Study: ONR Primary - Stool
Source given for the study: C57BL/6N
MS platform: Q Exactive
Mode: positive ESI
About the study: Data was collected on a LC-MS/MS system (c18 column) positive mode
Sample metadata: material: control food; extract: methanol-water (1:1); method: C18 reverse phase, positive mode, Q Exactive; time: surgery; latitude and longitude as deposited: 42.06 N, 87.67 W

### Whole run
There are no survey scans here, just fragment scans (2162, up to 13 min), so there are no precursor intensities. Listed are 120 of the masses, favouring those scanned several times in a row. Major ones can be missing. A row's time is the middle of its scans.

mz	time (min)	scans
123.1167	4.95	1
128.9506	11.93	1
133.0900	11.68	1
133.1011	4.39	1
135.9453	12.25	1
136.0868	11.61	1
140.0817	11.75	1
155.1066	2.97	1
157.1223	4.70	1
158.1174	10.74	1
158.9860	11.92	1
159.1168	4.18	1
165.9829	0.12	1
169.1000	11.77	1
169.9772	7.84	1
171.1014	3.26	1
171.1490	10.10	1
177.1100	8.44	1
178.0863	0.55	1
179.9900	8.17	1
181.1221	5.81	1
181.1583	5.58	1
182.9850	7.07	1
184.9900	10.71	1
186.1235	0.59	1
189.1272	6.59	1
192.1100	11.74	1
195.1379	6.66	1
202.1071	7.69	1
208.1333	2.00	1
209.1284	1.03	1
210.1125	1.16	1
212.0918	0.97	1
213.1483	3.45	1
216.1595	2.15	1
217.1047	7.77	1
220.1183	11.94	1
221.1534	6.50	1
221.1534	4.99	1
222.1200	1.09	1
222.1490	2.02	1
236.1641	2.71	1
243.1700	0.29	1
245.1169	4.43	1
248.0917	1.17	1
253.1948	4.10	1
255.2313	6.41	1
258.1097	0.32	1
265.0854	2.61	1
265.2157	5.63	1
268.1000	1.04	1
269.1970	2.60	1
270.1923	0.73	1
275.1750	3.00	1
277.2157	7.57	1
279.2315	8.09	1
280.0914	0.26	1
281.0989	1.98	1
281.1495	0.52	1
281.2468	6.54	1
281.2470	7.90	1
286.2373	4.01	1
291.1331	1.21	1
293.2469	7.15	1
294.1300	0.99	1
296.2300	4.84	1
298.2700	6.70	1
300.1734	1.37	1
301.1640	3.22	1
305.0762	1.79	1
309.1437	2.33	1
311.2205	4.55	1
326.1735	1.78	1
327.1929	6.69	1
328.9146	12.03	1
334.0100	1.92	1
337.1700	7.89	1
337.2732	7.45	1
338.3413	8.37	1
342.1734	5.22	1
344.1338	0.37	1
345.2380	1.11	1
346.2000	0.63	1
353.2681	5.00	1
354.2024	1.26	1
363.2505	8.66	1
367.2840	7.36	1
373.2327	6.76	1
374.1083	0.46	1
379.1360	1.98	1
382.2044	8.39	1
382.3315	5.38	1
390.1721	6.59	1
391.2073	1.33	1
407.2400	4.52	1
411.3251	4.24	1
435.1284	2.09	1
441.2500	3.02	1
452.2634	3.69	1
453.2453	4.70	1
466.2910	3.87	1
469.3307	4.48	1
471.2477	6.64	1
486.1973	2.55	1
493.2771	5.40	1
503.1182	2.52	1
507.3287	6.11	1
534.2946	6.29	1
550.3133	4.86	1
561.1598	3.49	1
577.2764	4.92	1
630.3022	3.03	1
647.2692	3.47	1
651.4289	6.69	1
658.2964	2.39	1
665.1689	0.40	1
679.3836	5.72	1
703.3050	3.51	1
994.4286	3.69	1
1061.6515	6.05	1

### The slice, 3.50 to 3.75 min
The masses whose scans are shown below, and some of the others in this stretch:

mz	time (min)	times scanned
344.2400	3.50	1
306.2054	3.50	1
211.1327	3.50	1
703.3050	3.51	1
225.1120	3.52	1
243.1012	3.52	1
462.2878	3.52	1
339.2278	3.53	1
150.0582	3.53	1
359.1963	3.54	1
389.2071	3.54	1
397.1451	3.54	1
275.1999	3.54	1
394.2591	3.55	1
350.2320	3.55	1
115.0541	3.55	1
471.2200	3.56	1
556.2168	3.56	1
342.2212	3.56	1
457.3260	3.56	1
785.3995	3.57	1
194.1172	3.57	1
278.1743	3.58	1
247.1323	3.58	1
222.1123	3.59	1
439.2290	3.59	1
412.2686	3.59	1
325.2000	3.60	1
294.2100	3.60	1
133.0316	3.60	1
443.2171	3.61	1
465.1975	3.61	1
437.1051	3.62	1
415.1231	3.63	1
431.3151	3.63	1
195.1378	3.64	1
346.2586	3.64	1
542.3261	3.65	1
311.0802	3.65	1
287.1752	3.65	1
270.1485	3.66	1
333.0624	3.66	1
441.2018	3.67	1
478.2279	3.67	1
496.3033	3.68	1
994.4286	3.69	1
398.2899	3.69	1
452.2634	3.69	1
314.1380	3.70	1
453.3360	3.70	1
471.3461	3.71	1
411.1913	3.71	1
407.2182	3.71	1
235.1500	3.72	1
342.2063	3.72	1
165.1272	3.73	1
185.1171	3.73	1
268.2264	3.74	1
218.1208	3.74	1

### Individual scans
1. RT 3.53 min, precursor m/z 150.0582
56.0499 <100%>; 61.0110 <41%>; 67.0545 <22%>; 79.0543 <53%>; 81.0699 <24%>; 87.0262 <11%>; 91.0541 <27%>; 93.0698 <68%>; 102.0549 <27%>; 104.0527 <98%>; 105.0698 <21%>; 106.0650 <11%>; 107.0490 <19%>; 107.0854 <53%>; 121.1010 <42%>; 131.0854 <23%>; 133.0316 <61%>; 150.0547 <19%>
C5H11NO2S, seen as [M+H]+; assigned to Methionine, CSCCC(N)C(=O)O. (p = 0.97).
Assigned peaks:
- m/z 133.0316 C5H9O2S+
- m/z 104.0527 C4H10NS+
- m/z 102.0549 C4H8NO2+
- m/z 87.0262 C4H7S+
- m/z 67.0545 C5H7+
- m/z 61.0110 C2H5S+
- m/z 56.0499 C3H6N+
Ranked candidates for C5H11NO2S [M+H]+:
- 0.97 Methionine, CSCCC(N)C(=O)O
- 0.03 not listed

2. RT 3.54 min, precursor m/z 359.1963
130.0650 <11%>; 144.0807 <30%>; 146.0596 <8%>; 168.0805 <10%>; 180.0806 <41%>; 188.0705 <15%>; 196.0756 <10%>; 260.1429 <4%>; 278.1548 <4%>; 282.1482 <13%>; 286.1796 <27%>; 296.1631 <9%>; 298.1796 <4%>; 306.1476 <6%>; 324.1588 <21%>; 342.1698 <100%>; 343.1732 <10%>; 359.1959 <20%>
C20H27N2O4+; most likely C20H26N2O4 as [M+H]+. No structure assigned. (p = 0.88).
Assigned peaks:
- m/z 359.1959 C20H27N2O4+ (precursor)
- m/z 342.1698 C20H24NO4+
- m/z 324.1588 C20H22NO3+
- m/z 306.1476 C20H20NO2+
- m/z 298.1796 C19H24NO2+
- m/z 286.1796 C18H24NO2+
- m/z 282.1482 C18H20NO2+
- m/z 278.1548 C19H20NO+
- m/z 260.1429 C19H18N+
- m/z 196.0756 C13H10NO+
- m/z 188.0705 C11H10NO2+
- m/z 180.0806 C13H10N+
- m/z 168.0805 C12H10N+
- m/z 146.0596 C9H8NO+
- m/z 144.0807 C10H10N+
- m/z 130.0650 C9H8N+
Ranked candidates for C20H26N2O4 [M+H]+:
- 0.15 O=C(O)CCCCCCCC1NC(C(=O)O)Cc2c1[nH]c1ccccc21 (in silico)
- 0.85 not listed

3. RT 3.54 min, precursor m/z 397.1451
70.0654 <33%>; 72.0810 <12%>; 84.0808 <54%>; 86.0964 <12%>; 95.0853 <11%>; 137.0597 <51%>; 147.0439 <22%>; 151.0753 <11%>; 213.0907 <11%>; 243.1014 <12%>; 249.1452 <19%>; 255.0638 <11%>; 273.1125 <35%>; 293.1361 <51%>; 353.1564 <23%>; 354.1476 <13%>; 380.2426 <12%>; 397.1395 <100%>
Precursor loses CO2 to 353.1564. Fragments with one fitting formula: 95.0853 C7H11+, 86.0964 C5H12N+, 84.0808 C5H10N+, 72.0810 C4H10N+, 70.0654 C4H8N+. Commonly read as 86.0964 (leucine or isoleucine immonium), 84.0808 (lysine or pipecolate immonium), 70.0654 (proline immonium), though other structures fit.

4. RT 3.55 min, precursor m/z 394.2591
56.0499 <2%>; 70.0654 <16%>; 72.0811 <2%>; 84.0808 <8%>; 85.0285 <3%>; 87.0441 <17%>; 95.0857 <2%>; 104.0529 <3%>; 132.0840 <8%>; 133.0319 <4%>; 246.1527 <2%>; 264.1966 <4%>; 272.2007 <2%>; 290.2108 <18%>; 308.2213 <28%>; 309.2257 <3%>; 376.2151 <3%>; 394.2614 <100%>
Candidate ion formulas, none certain: C22H36NO5+ 0.67. Assuming C22H36NO5+: fragments: 308.2213 C18H30NO3+, 290.2108 C18H28NO2+, 272.2007 C18H26NO+, 264.1966 C16H26NO2+, 95.0857 C7H11+, 87.0441 C4H7O2+, 85.0285 C4H5O2+, 84.0808 C5H10N+, 72.0811 C4H10N+, 70.0654 C4H8N+, 56.0499 C3H6N+.

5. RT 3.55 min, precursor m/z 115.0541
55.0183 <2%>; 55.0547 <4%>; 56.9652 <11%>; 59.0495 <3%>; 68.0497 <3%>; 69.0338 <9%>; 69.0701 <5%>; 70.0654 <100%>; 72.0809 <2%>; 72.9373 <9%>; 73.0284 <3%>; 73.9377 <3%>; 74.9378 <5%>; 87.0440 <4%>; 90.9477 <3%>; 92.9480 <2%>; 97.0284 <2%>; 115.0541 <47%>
Unknown.

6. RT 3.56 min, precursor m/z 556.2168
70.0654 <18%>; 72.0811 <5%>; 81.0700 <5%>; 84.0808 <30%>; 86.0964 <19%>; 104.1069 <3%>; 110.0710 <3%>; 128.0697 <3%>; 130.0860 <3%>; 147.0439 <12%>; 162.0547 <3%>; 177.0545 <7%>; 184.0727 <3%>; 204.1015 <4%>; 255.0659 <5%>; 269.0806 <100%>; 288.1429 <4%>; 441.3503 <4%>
Tentatively COc1ccc(-c2coc3cc(OC4OC(COC(=O)CC5CCNCC5)C(O)C(O)C4O)ccc3c2=O)cc1 or a related isomer (C29H33NO10, [M+H]+). (p = 0.55).
Assigned peaks:
- m/z 288.1429 C13H22NO6+
- m/z 269.0806 C16H13O4+
- m/z 255.0659 C15H11O4+
- m/z 204.1015 C12H14NO2+
- m/z 177.0545 C10H9O3+
- m/z 147.0439 C9H7O2+
- m/z 86.0964 C5H12N+
- m/z 84.0808 C5H10N+
- m/z 81.0700 C6H9+
- m/z 72.0811 C4H10N+
- m/z 70.0654 C4H8N+

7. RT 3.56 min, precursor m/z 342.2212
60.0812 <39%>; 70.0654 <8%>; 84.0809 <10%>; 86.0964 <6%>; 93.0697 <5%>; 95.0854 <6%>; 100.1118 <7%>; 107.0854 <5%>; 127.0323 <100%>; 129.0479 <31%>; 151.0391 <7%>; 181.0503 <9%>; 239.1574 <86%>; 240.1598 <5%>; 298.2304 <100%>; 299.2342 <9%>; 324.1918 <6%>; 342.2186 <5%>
Fragments with one fitting formula: 107.0854 C8H11+, 100.1118 C6H14N+, 95.0854 C7H11+, 86.0964 C5H12N+, 84.0809 C5H10N+, 70.0654 C4H8N+, 60.0812 C3H10N+.

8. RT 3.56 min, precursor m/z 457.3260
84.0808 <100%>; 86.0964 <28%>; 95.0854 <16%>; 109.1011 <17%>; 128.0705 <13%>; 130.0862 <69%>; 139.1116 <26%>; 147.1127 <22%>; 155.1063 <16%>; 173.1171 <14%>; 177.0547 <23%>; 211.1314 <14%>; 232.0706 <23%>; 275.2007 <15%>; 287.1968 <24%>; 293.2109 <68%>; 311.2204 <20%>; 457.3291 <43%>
Ion formula probably C24H45N2O6+. (p = 0.56).
Assigned peaks:
- m/z 457.3291 C24H45N2O6+ (precursor)
- m/z 311.2204 C18H31O4+
- m/z 293.2109 C18H29O3+
- m/z 287.1968 C14H27N2O4+
- m/z 177.0547 C10H9O3+
- m/z 173.1171 C9H17O3+
- m/z 155.1063 C9H15O2+
- m/z 147.1127 C6H15N2O2+
- m/z 139.1116 C9H15O+
- m/z 130.0862 C6H12NO2+
- m/z 128.0705 C6H10NO2+
- m/z 109.1011 C8H13+
- m/z 95.0854 C7H11+
- m/z 86.0964 C5H12N+
- m/z 84.0808 C5H10N+

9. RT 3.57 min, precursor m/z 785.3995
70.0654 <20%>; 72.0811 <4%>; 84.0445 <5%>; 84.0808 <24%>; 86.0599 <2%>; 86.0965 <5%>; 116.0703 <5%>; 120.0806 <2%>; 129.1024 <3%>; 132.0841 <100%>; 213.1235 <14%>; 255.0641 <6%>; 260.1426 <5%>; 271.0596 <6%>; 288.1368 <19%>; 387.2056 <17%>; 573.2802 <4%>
C38H57N8O8S+; most likely C38H56N8O8S as [M+H]+. No structure assigned. (p = 0.77).
Assigned peaks:
- m/z 132.0841 C6H14NS+
- m/z 116.0703 C5H10NO2+
- m/z 86.0965 C5H12N+
- m/z 84.0808 C5H10N+
- m/z 84.0445 C4H6NO+
- m/z 72.0811 C4H10N+
- m/z 70.0654 C4H8N+
Ranked candidates for C38H56N8O8S [M+H]+:
- 0.10 CSCCC(C(=O)NC(CCC(N)=O)C(=O)NC(C(=O)NC(Cc1c[nH]c2ccccc12)C(=O)N1CCCC1C(=O)N1CCCC1C(=O)O)C(C)C)N(C)C (in silico)
- 0.90 not listed

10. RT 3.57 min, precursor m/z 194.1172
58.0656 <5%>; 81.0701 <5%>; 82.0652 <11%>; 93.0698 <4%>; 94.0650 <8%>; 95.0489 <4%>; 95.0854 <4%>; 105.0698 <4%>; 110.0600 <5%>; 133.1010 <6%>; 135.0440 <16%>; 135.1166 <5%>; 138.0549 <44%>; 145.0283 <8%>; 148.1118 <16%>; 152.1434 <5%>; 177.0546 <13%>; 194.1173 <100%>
C11H16NO2+; most likely C11H15NO2 as [M+H]+. No structure assigned. (p = 0.85).
Assigned peaks:
- m/z 194.1173 C11H16NO2+ (precursor)
- m/z 148.1118 C10H14N+
- m/z 138.0549 C7H8NO2+
- m/z 135.1166 C10H15+
- m/z 135.0440 C8H7O2+
- m/z 133.1010 C10H13+
- m/z 110.0600 C6H8NO+
- m/z 105.0698 C8H9+
- m/z 95.0854 C7H11+
- m/z 95.0489 C6H7O+
- m/z 94.0650 C6H8N+
- m/z 93.0698 C7H9+
- m/z 82.0652 C5H8N+
- m/z 81.0701 C6H9+
- m/z 58.0656 C3H8N+
Ranked candidates for C11H15NO2 [M+H]+:
- 0.15 Isobutamben, CC(C)COC(=O)c1ccc(N)cc1
- 0.85 not listed

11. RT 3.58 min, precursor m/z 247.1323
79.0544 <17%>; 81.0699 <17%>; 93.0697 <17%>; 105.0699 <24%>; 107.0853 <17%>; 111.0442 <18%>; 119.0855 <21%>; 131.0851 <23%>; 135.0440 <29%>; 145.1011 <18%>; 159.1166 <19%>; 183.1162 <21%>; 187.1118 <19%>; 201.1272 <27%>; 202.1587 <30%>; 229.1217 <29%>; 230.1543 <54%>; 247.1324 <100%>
Composition C15H19O3+; not identified further. (p = 1.00).
Assigned peaks:
- m/z 247.1324 C15H19O3+ (precursor)
- m/z 229.1217 C15H17O2+
- m/z 201.1272 C14H17O+
- m/z 187.1118 C13H15O+
- m/z 183.1162 C14H15+
- m/z 159.1166 C12H15+
- m/z 145.1011 C11H13+
- m/z 135.0440 C8H7O2+
- m/z 131.0851 C10H11+
- m/z 119.0855 C9H11+
- m/z 111.0442 C6H7O2+
- m/z 107.0853 C8H11+
- m/z 105.0699 C8H9+
- m/z 93.0697 C7H9+
- m/z 81.0699 C6H9+
- m/z 79.0544 C6H7+

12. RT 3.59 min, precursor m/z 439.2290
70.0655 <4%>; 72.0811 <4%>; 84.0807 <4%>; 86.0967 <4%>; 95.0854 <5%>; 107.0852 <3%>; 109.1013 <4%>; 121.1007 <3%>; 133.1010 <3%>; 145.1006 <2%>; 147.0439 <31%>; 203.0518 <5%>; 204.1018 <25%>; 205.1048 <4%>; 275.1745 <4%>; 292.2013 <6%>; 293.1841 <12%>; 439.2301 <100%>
Fragments with one fitting formula: 145.1006 C11H13+, 133.1010 C10H13+, 121.1007 C9H13+, 109.1013 C8H13+, 107.0852 C8H11+, 95.0854 C7H11+, 86.0967 C5H12N+, 84.0807 C5H10N+, 72.0811 C4H10N+, 70.0655 C4H8N+.

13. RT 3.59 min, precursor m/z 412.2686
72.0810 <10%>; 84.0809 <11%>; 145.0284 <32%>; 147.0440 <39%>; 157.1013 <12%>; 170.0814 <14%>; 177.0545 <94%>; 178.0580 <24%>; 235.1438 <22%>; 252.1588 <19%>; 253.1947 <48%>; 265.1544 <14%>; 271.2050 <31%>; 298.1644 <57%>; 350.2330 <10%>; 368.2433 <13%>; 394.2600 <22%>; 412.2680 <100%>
Ion formula probably C22H38NO6+. (p = 0.80).
Assigned peaks:
- m/z 412.2680 C22H38NO6+ (precursor)
- m/z 394.2600 C22H36NO5+
- m/z 368.2433 C20H34NO5+
- m/z 350.2330 C20H32NO4+
- m/z 298.1644 C15H24NO5+
- m/z 271.2050 C19H27O+
- m/z 253.1947 C19H25+
- m/z 252.1588 C14H22NO3+
- m/z 177.0545 C10H9O3+
- m/z 170.0814 C8H12NO3+
- m/z 157.1013 C12H13+
- m/z 147.0440 C9H7O2+
- m/z 145.0284 C9H5O2+
- m/z 84.0809 C5H10N+
- m/z 72.0810 C4H10N+

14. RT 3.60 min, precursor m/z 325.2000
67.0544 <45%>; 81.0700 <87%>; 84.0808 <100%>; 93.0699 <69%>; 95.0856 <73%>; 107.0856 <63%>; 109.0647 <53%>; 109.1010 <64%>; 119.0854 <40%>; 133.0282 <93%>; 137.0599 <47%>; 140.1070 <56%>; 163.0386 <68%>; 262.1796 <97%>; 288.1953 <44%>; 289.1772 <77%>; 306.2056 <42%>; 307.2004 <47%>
Fragments with one fitting formula: 140.1070 C8H14NO+, 137.0599 C8H9O2+, 119.0854 C9H11+, 109.1010 C8H13+, 109.0647 C7H9O+, 107.0856 C8H11+, 95.0856 C7H11+, 93.0699 C7H9+, 84.0808 C5H10N+, 81.0700 C6H9+, 67.0544 C5H7+. Commonly read as 84.0808 (lysine or pipecolate immonium), though other structures fit.

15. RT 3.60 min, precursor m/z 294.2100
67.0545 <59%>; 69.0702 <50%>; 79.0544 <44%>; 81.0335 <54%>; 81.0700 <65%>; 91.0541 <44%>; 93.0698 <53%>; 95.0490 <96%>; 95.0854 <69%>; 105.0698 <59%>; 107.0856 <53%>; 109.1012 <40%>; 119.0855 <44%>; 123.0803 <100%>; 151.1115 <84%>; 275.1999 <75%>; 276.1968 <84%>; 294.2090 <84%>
Candidate ion formulas, none certain: C14H32NO3S+ 0.13. Fragments with one fitting formula: 93.0698 C7H9+, 91.0541 C7H7+, 81.0700 C6H9+, 81.0335 C5H5O+, 79.0544 C6H7+, 69.0702 C5H9+, 67.0545 C5H7+. Commonly read as 91.0541 (benzyl or tropylium), though other structures fit.

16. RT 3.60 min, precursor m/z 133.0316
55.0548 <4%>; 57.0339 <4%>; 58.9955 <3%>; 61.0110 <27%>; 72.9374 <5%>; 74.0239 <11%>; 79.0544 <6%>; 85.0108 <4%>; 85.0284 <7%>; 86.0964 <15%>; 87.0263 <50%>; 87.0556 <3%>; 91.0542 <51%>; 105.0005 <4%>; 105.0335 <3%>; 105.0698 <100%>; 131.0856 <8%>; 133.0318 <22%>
Appears at about the same time as scan 1, and the two masses fit one molecule, C5H11NO2S, as [M+H]+ there and [M+H-NH3]+ here. Going by this scan only: Precursor loses CH2O2 to 87.0263. Fragments with one fitting formula: 85.0284 C4H5O2+.

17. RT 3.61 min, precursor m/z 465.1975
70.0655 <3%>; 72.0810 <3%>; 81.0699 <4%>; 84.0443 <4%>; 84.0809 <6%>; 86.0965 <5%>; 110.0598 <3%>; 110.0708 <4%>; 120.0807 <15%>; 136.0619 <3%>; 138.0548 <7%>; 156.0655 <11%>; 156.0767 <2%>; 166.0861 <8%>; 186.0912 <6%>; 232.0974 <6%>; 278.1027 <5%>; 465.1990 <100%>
Ion formula probably C24H30N2NaO6+. This ion alone may not settle the call. (p = 0.50).
Assigned peaks:
- m/z 465.1990 C24H30N2NaO6+ (precursor)
- m/z 278.1027 C14H16NO5+
- m/z 232.0974 C13H14NO3+
- m/z 186.0912 C12H12NO+
- m/z 166.0861 C9H12NO2+
- m/z 156.0655 C7H10NO3+
- m/z 138.0548 C7H8NO2+
- m/z 120.0807 C8H10N+
- m/z 110.0598 C6H8NO+
- m/z 86.0965 C5H12N+
- m/z 84.0809 C5H10N+
- m/z 84.0443 C4H6NO+
- m/z 81.0699 C6H9+
- m/z 72.0810 C4H10N+
- m/z 70.0655 C4H8N+

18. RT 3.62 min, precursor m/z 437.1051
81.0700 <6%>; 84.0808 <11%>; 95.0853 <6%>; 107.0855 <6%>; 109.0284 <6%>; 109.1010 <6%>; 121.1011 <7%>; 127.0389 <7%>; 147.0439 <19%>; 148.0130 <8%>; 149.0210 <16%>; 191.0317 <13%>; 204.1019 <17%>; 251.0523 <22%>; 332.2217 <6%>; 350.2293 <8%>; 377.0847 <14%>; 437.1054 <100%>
Precursor loses C2H4O2 to 377.0847. Fragments with one fitting formula: 127.0389 C6H7O3+, 121.1011 C9H13+, 109.1010 C8H13+, 109.0284 C6H5O2+, 107.0855 C8H11+, 95.0853 C7H11+, 84.0808 C5H10N+, 81.0700 C6H9+. Commonly read as 84.0808 (lysine or pipecolate immonium), though other structures fit.

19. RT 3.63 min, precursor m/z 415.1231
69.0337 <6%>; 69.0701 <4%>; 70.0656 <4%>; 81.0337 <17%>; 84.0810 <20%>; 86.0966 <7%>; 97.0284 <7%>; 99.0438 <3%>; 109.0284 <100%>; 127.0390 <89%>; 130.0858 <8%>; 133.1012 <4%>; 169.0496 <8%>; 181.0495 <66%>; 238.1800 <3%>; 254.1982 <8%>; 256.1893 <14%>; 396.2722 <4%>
Fragments with one fitting formula: 169.0496 C8H9O4+, 127.0390 C6H7O3+, 109.0284 C6H5O2+, 97.0284 C5H5O2+, 86.0966 C5H12N+, 84.0810 C5H10N+, 81.0337 C5H5O+, 69.0337 C4H5O+. Commonly read as 84.0810 (lysine or pipecolate immonium), though other structures fit.

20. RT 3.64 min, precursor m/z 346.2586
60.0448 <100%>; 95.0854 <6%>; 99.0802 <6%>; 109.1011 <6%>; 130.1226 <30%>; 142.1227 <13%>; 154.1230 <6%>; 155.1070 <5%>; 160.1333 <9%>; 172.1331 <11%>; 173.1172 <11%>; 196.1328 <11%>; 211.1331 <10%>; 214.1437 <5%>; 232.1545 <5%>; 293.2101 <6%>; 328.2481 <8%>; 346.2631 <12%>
C18H36NO5+; most likely C18H35NO5 as [M+H]+. No structure assigned. This scan alone may not settle the call. (p = 0.72).
Assigned peaks:
- m/z 328.2481 C18H34NO4+
- m/z 293.2101 C18H29O3+
- m/z 232.1545 C11H22NO4+
- m/z 214.1437 C11H20NO3+
- m/z 173.1172 C9H17O3+
- m/z 172.1331 C9H18NO2+
- m/z 160.1333 C8H18NO2+
- m/z 155.1070 C9H15O2+
- m/z 154.1230 C9H16NO+
- m/z 142.1227 C8H16NO+
- m/z 130.1226 C7H16NO+
- m/z 109.1011 C8H13+
- m/z 99.0802 C6H11O+
- m/z 95.0854 C7H11+
- m/z 60.0448 C2H6NO+

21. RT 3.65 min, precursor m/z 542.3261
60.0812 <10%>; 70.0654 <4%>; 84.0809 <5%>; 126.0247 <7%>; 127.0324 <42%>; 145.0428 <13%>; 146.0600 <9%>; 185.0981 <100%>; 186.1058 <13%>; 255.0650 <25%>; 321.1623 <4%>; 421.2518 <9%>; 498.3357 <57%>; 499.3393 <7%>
Precursor loses CO2 to 498.3357. Fragments with one fitting formula: 60.0812 C3H10N+.

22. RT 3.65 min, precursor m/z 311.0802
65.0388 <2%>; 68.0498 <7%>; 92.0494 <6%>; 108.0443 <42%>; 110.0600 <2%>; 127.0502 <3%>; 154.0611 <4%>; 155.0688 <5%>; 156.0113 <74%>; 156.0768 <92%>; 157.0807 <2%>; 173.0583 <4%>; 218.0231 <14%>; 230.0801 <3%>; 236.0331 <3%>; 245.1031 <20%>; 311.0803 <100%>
Sulfadimethoxine, C12H14N4O4S, [M+H]+, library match (level 2). SMILES c1c(NS(=O)(=O)c2ccc(N)cc2)nc(OC)nc1OC A positional isomer or stereoisomer could give the same spectrum.
Assigned peaks:
- m/z 311.0803 C12H15N4O4S+ (precursor)
- m/z 245.1031 C12H13N4O2+
- m/z 218.0231 C6H8N3O4S+ from *S(=O)(=O)Nc1cc(OC)nc(OC)n1
- m/z 156.0768 C6H10N3O2+ from *Nc1cc(OC)nc(OC)n1
- m/z 156.0113 C6H6NO2S+ from *S(=O)(=O)c1ccc(N)cc1
- m/z 154.0611 C6H8N3O2+ from *Nc1cc(OC)nc(OC)n1
- m/z 127.0502 C5H7N2O2+
- m/z 110.0600 C6H8NO+
- m/z 108.0443 C6H6NO+
- m/z 92.0494 C6H6N+ from *c1ccc(N)cc1
- m/z 65.0388 C5H5+

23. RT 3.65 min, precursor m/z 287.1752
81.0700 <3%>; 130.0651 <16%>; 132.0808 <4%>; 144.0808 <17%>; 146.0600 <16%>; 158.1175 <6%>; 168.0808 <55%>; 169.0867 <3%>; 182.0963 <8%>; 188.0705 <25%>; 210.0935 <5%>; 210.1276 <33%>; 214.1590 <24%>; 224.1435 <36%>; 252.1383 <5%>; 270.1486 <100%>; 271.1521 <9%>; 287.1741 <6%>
Likely CCCCCC1NC(C(=O)O)Cc2c1[nH]c1ccccc21 (C17H22N2O2, [M+H]+). (p = 0.71).
Assigned peaks:
- m/z 287.1741 C17H23N2O2+ (precursor)
- m/z 270.1486 C17H20NO2+
- m/z 252.1383 C17H18NO+
- m/z 224.1435 C16H18N+
- m/z 214.1590 C15H20N+
- m/z 210.1276 C15H16N+
- m/z 188.0705 C11H10NO2+
- m/z 182.0963 C13H12N+
- m/z 168.0808 C12H10N+
- m/z 158.1175 C8H16NO2+
- m/z 146.0600 C9H8NO+
- m/z 144.0808 C10H10N+
- m/z 130.0651 C9H8N+ indolylmethyl (quinolinium)
Ranked candidates for C17H22N2O2 [M+H]+:
- 0.71 CCCCCC1NC(C(=O)O)Cc2c1[nH]c1ccccc21
- 0.29 not listed

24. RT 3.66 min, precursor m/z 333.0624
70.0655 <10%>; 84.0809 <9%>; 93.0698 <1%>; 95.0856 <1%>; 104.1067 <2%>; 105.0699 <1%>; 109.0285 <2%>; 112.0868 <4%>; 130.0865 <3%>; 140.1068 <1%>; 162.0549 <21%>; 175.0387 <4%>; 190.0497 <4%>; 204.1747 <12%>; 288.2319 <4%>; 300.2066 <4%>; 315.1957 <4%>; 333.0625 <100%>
Appears at about the same time as scan 22, and together they fit one molecule, C12H14N4O4S, as [M+H]+ there and [M+Na]+ here. Likely Sulfadimethoxine, COc1cc(NS(=O)(=O)c2ccc(N)cc2)nc(OC)n1 (C12H14N4O4S, [M+Na]+). This ion alone may not settle the call. (p = 0.73).
Assigned peaks:
- m/z 333.0625 C12H14N4NaO4S+ (precursor)
- m/z 190.0497 C10H8NO3+
- m/z 175.0387 C10H7O3+
- m/z 162.0549 C9H8NO2+
- m/z 130.0865 C6H12NO2+
- m/z 112.0868 C5H10N3+
- m/z 109.0285 C6H5O2+
- m/z 105.0699 C8H9+
- m/z 95.0856 C7H11+
- m/z 93.0698 C7H9+
- m/z 84.0809 C5H10N+
- m/z 70.0655 C4H8N+

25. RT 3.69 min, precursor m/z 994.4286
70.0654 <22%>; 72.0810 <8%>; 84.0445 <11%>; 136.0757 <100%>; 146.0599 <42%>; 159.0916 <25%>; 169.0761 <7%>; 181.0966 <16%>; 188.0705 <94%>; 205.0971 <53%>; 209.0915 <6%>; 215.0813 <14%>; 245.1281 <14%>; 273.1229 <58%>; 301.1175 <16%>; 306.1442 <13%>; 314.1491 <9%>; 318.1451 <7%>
Fragments with one fitting formula: 159.0916 C10H11N2+, 136.0757 C8H10NO+, 84.0445 C4H6NO+, 72.0810 C4H10N+, 70.0654 C4H8N+. Commonly read as 159.0916 (tryptophan immonium), 136.0757 (tyrosine immonium), 70.0654 (proline immonium), though other structures fit.

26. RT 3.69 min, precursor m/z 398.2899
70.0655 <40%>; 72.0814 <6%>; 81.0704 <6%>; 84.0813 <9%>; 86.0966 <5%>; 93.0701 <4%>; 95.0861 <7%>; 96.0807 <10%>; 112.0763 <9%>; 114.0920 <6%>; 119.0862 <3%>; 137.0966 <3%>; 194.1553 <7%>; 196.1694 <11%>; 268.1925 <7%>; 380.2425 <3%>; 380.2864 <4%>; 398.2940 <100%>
Candidate ion formulas, none certain: C22H40NO5+ 0.72. Assuming C22H40NO5+: fragments: 196.1694 C12H22NO+, 137.0966 C9H13O+, 119.0862 C9H11+, 95.0861 C7H11+, 93.0701 C7H9+, 81.0704 C6H9+.

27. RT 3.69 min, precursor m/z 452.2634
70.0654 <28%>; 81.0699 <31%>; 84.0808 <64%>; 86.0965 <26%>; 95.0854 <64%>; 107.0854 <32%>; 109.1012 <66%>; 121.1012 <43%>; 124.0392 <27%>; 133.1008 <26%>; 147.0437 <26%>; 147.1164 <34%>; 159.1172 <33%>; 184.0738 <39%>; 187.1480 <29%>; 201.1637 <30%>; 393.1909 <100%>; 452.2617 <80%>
Candidate ion formulas, none certain: C24H38NO7+ 0.83. Assuming C24H38NO7+: assigned product ions: 393.1909 C21H29O7+, 201.1637 C15H21+, 187.1480 C14H19+, 159.1172 C12H15+, 147.1164 C11H15+, 147.0437 C9H7O2+, 133.1008 C10H13+, 121.1012 C9H13+, 109.1012 C8H13+, 107.0854 C8H11+, 95.0854 C7H11+, 81.0699 C6H9+. Precursor loses C3H9N to 393.1909.

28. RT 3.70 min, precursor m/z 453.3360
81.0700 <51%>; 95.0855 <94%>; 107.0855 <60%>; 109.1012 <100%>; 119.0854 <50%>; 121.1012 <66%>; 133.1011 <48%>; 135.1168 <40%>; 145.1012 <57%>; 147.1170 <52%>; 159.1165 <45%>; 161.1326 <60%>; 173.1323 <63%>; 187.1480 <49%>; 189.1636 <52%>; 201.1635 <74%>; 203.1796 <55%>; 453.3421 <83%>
Fragments with one fitting formula: 173.1323 C13H17+, 161.1326 C12H17+, 159.1165 C12H15+, 147.1170 C11H15+, 145.1012 C11H13+, 135.1168 C10H15+, 133.1011 C10H13+, 121.1012 C9H13+, 119.0854 C9H11+, 109.1012 C8H13+, 107.0855 C8H11+, 95.0855 C7H11+, 81.0700 C6H9+.

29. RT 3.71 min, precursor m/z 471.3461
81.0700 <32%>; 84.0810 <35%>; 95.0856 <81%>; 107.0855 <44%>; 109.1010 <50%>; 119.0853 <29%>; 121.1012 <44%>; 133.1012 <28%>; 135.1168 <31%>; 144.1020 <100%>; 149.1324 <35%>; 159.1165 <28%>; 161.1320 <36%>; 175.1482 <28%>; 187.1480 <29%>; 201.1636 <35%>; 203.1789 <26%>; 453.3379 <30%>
Fragments with one fitting formula: 161.1320 C12H17+, 159.1165 C12H15+, 149.1324 C11H17+, 144.1020 C7H14NO2+, 135.1168 C10H15+, 133.1012 C10H13+, 121.1012 C9H13+, 119.0853 C9H11+, 109.1010 C8H13+, 107.0855 C8H11+, 95.0856 C7H11+, 84.0810 C5H10N+, 81.0700 C6H9+. Commonly read as 84.0810 (lysine or pipecolate immonium), though other structures fit.

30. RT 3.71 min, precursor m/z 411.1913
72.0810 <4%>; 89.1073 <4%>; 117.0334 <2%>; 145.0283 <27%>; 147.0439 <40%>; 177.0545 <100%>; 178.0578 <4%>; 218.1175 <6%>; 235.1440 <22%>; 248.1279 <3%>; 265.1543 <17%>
Likely COc1cc(C=CC(=O)NCCCCNC(=O)C=Cc2ccc(O)cc2)ccc1O (C23H26N2O5, [M+H]+). (p = 0.73).
Assigned peaks:
- m/z 265.1543 C14H21N2O3+
- m/z 235.1440 C13H19N2O2+ from *NCCCCNC(=O)C=Cc1ccc(O)cc1
- m/z 218.1175 C13H16NO2+ from *CCCCNC(=O)C=Cc1ccc(O)cc1
- m/z 177.0545 C10H9O3+ feruloyl acylium
- m/z 147.0439 C9H7O2+ coumaroyl acylium
- m/z 145.0283 C9H5O2+
- m/z 89.1073 C4H13N2+
Ranked candidates for C23H26N2O5 [M+H]+:
- 0.73 COc1cc(C=CC(=O)NCCCCNC(=O)C=Cc2ccc(O)cc2)ccc1O
- 0.04 Coumaroyl feruloylputrescine, COc1cc(C=CC(=O)N(CCCCN)C(=O)C=Cc2ccc(O)cc2)ccc1O
- 0.23 not listed

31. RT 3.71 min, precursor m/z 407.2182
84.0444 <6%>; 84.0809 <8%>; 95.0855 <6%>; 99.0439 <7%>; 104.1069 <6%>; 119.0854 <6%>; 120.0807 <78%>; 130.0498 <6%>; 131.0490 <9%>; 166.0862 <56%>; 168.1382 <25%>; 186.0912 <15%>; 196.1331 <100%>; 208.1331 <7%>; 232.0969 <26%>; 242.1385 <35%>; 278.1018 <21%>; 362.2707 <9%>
Candidate ion formulas, none certain: C21H31N2O6+ 0.13. Fragments with one fitting formula: 168.1382 C10H18NO+, 130.0498 C5H8NO3+, 120.0807 C8H10N+, 119.0854 C9H11+, 104.1069 C5H14NO+, 99.0439 C5H7O2+, 95.0855 C7H11+, 84.0809 C5H10N+, 84.0444 C4H6NO+. Commonly read as 120.0807 (phenylalanine immonium), though other structures fit.

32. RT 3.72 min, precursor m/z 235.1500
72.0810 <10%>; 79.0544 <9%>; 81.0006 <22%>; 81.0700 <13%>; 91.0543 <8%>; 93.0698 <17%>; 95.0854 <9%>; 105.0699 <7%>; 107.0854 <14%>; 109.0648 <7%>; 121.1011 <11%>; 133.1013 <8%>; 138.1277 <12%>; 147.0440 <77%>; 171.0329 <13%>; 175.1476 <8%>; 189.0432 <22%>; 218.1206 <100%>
Fragments with one fitting formula: 133.1013 C10H13+, 121.1011 C9H13+, 107.0854 C8H11+, 105.0699 C8H9+, 95.0854 C7H11+, 93.0698 C7H9+, 91.0543 C7H7+, 81.0700 C6H9+, 79.0544 C6H7+.

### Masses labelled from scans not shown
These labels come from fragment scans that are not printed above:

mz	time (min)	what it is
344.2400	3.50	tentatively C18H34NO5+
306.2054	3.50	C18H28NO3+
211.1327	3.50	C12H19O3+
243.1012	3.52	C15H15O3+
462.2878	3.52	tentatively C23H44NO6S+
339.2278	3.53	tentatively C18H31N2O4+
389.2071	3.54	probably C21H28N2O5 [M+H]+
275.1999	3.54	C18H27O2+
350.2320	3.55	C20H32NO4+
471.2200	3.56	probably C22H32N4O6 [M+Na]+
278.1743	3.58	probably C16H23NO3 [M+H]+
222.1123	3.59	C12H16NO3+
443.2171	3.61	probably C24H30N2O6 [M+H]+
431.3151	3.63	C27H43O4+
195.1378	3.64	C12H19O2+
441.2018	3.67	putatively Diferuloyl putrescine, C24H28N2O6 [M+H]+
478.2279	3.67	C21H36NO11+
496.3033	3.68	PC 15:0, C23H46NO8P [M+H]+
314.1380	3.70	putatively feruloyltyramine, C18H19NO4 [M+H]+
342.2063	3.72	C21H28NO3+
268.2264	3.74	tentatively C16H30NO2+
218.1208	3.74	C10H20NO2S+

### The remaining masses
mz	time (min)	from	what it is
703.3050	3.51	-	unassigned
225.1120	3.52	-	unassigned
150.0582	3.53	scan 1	Methionine, C5H11NO2S [M+H]+
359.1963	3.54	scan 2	probably C20H26N2O4 [M+H]+
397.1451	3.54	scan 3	unassigned
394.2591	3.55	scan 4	unassigned
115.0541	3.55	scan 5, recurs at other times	unassigned (perhaps background, or a peak's tail)
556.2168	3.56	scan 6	tentatively COc1ccc(-c2coc3cc(OC4OC(COC(=O)CC5CCNCC5)C(O)C(O)C4O)ccc3c2=O)cc1 or an isomer, C29H33NO10 [M+H]+
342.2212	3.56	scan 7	unassigned
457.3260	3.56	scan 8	tentatively C24H45N2O6+
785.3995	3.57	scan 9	probably C38H56N8O8S [M+H]+
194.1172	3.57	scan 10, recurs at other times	probably C11H15NO2 [M+H]+ (perhaps background, or a peak's tail)
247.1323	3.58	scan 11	C15H19O3+
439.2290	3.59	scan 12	unassigned
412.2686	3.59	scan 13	tentatively C22H38NO6+
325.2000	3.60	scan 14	unassigned
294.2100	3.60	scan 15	unassigned
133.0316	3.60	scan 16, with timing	probably [M+H-NH3]+ of the molecule that gives 150.0582 (Methionine)
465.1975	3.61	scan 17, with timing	probably [M+Na]+ of the molecule that gives 443.2171 (C24H30N2O6)
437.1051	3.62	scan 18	unassigned
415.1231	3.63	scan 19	unassigned
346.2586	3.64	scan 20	probably C18H35NO5 [M+H]+
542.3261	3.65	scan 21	unassigned
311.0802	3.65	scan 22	putatively Sulfadimethoxine, C12H14N4O4S [M+H]+, often an added standard
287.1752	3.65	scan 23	likely CCCCCC1NC(C(=O)O)Cc2c1[nH]c1ccccc21, C17H22N2O2 [M+H]+
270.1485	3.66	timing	probably [M+H-NH3]+ of the molecule that gives 287.1752 (likely CCCCCC1NC(C(=O)O)Cc2c1[nH]c1ccccc21)
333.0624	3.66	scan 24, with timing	probably [M+Na]+ of the molecule that gives 311.0802 (putatively Sulfadimethoxine), often an added standard
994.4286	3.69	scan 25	unassigned
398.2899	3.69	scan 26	unassigned
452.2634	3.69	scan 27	unassigned
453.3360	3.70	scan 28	unassigned
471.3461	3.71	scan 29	unassigned
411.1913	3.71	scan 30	likely COc1cc(C=CC(=O)NCCCCNC(=O)C=Cc2ccc(O)cc2)ccc1O, C23H26N2O5 [M+H]+
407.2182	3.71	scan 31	unassigned
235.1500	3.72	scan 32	unassigned
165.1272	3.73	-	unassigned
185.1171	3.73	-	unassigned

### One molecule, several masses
- At 3.53 min, 2 masses probably come from one molecule, Methionine (C5H11NO2S): 150.0582 [M+H]+ and 133.0316 [M+H-NH3]+.
- At 3.61 min, 2 masses probably come from one molecule, C24H30N2O6: 443.2171 [M+H]+ and 465.1975 [M+Na]+.
- At 3.65 min, 2 masses probably come from one molecule, putatively Sulfadimethoxine (C12H14N4O4S), often an added standard: 311.0802 [M+H]+ and 333.0624 [M+Na]+.
- At 3.65 min, 2 masses probably come from one molecule, likely CCCCCC1NC(C(=O)O)Cc2c1[nH]c1ccccc21 (C17H22N2O2): 287.1752 [M+H]+ and 270.1485 [M+H-NH3]+.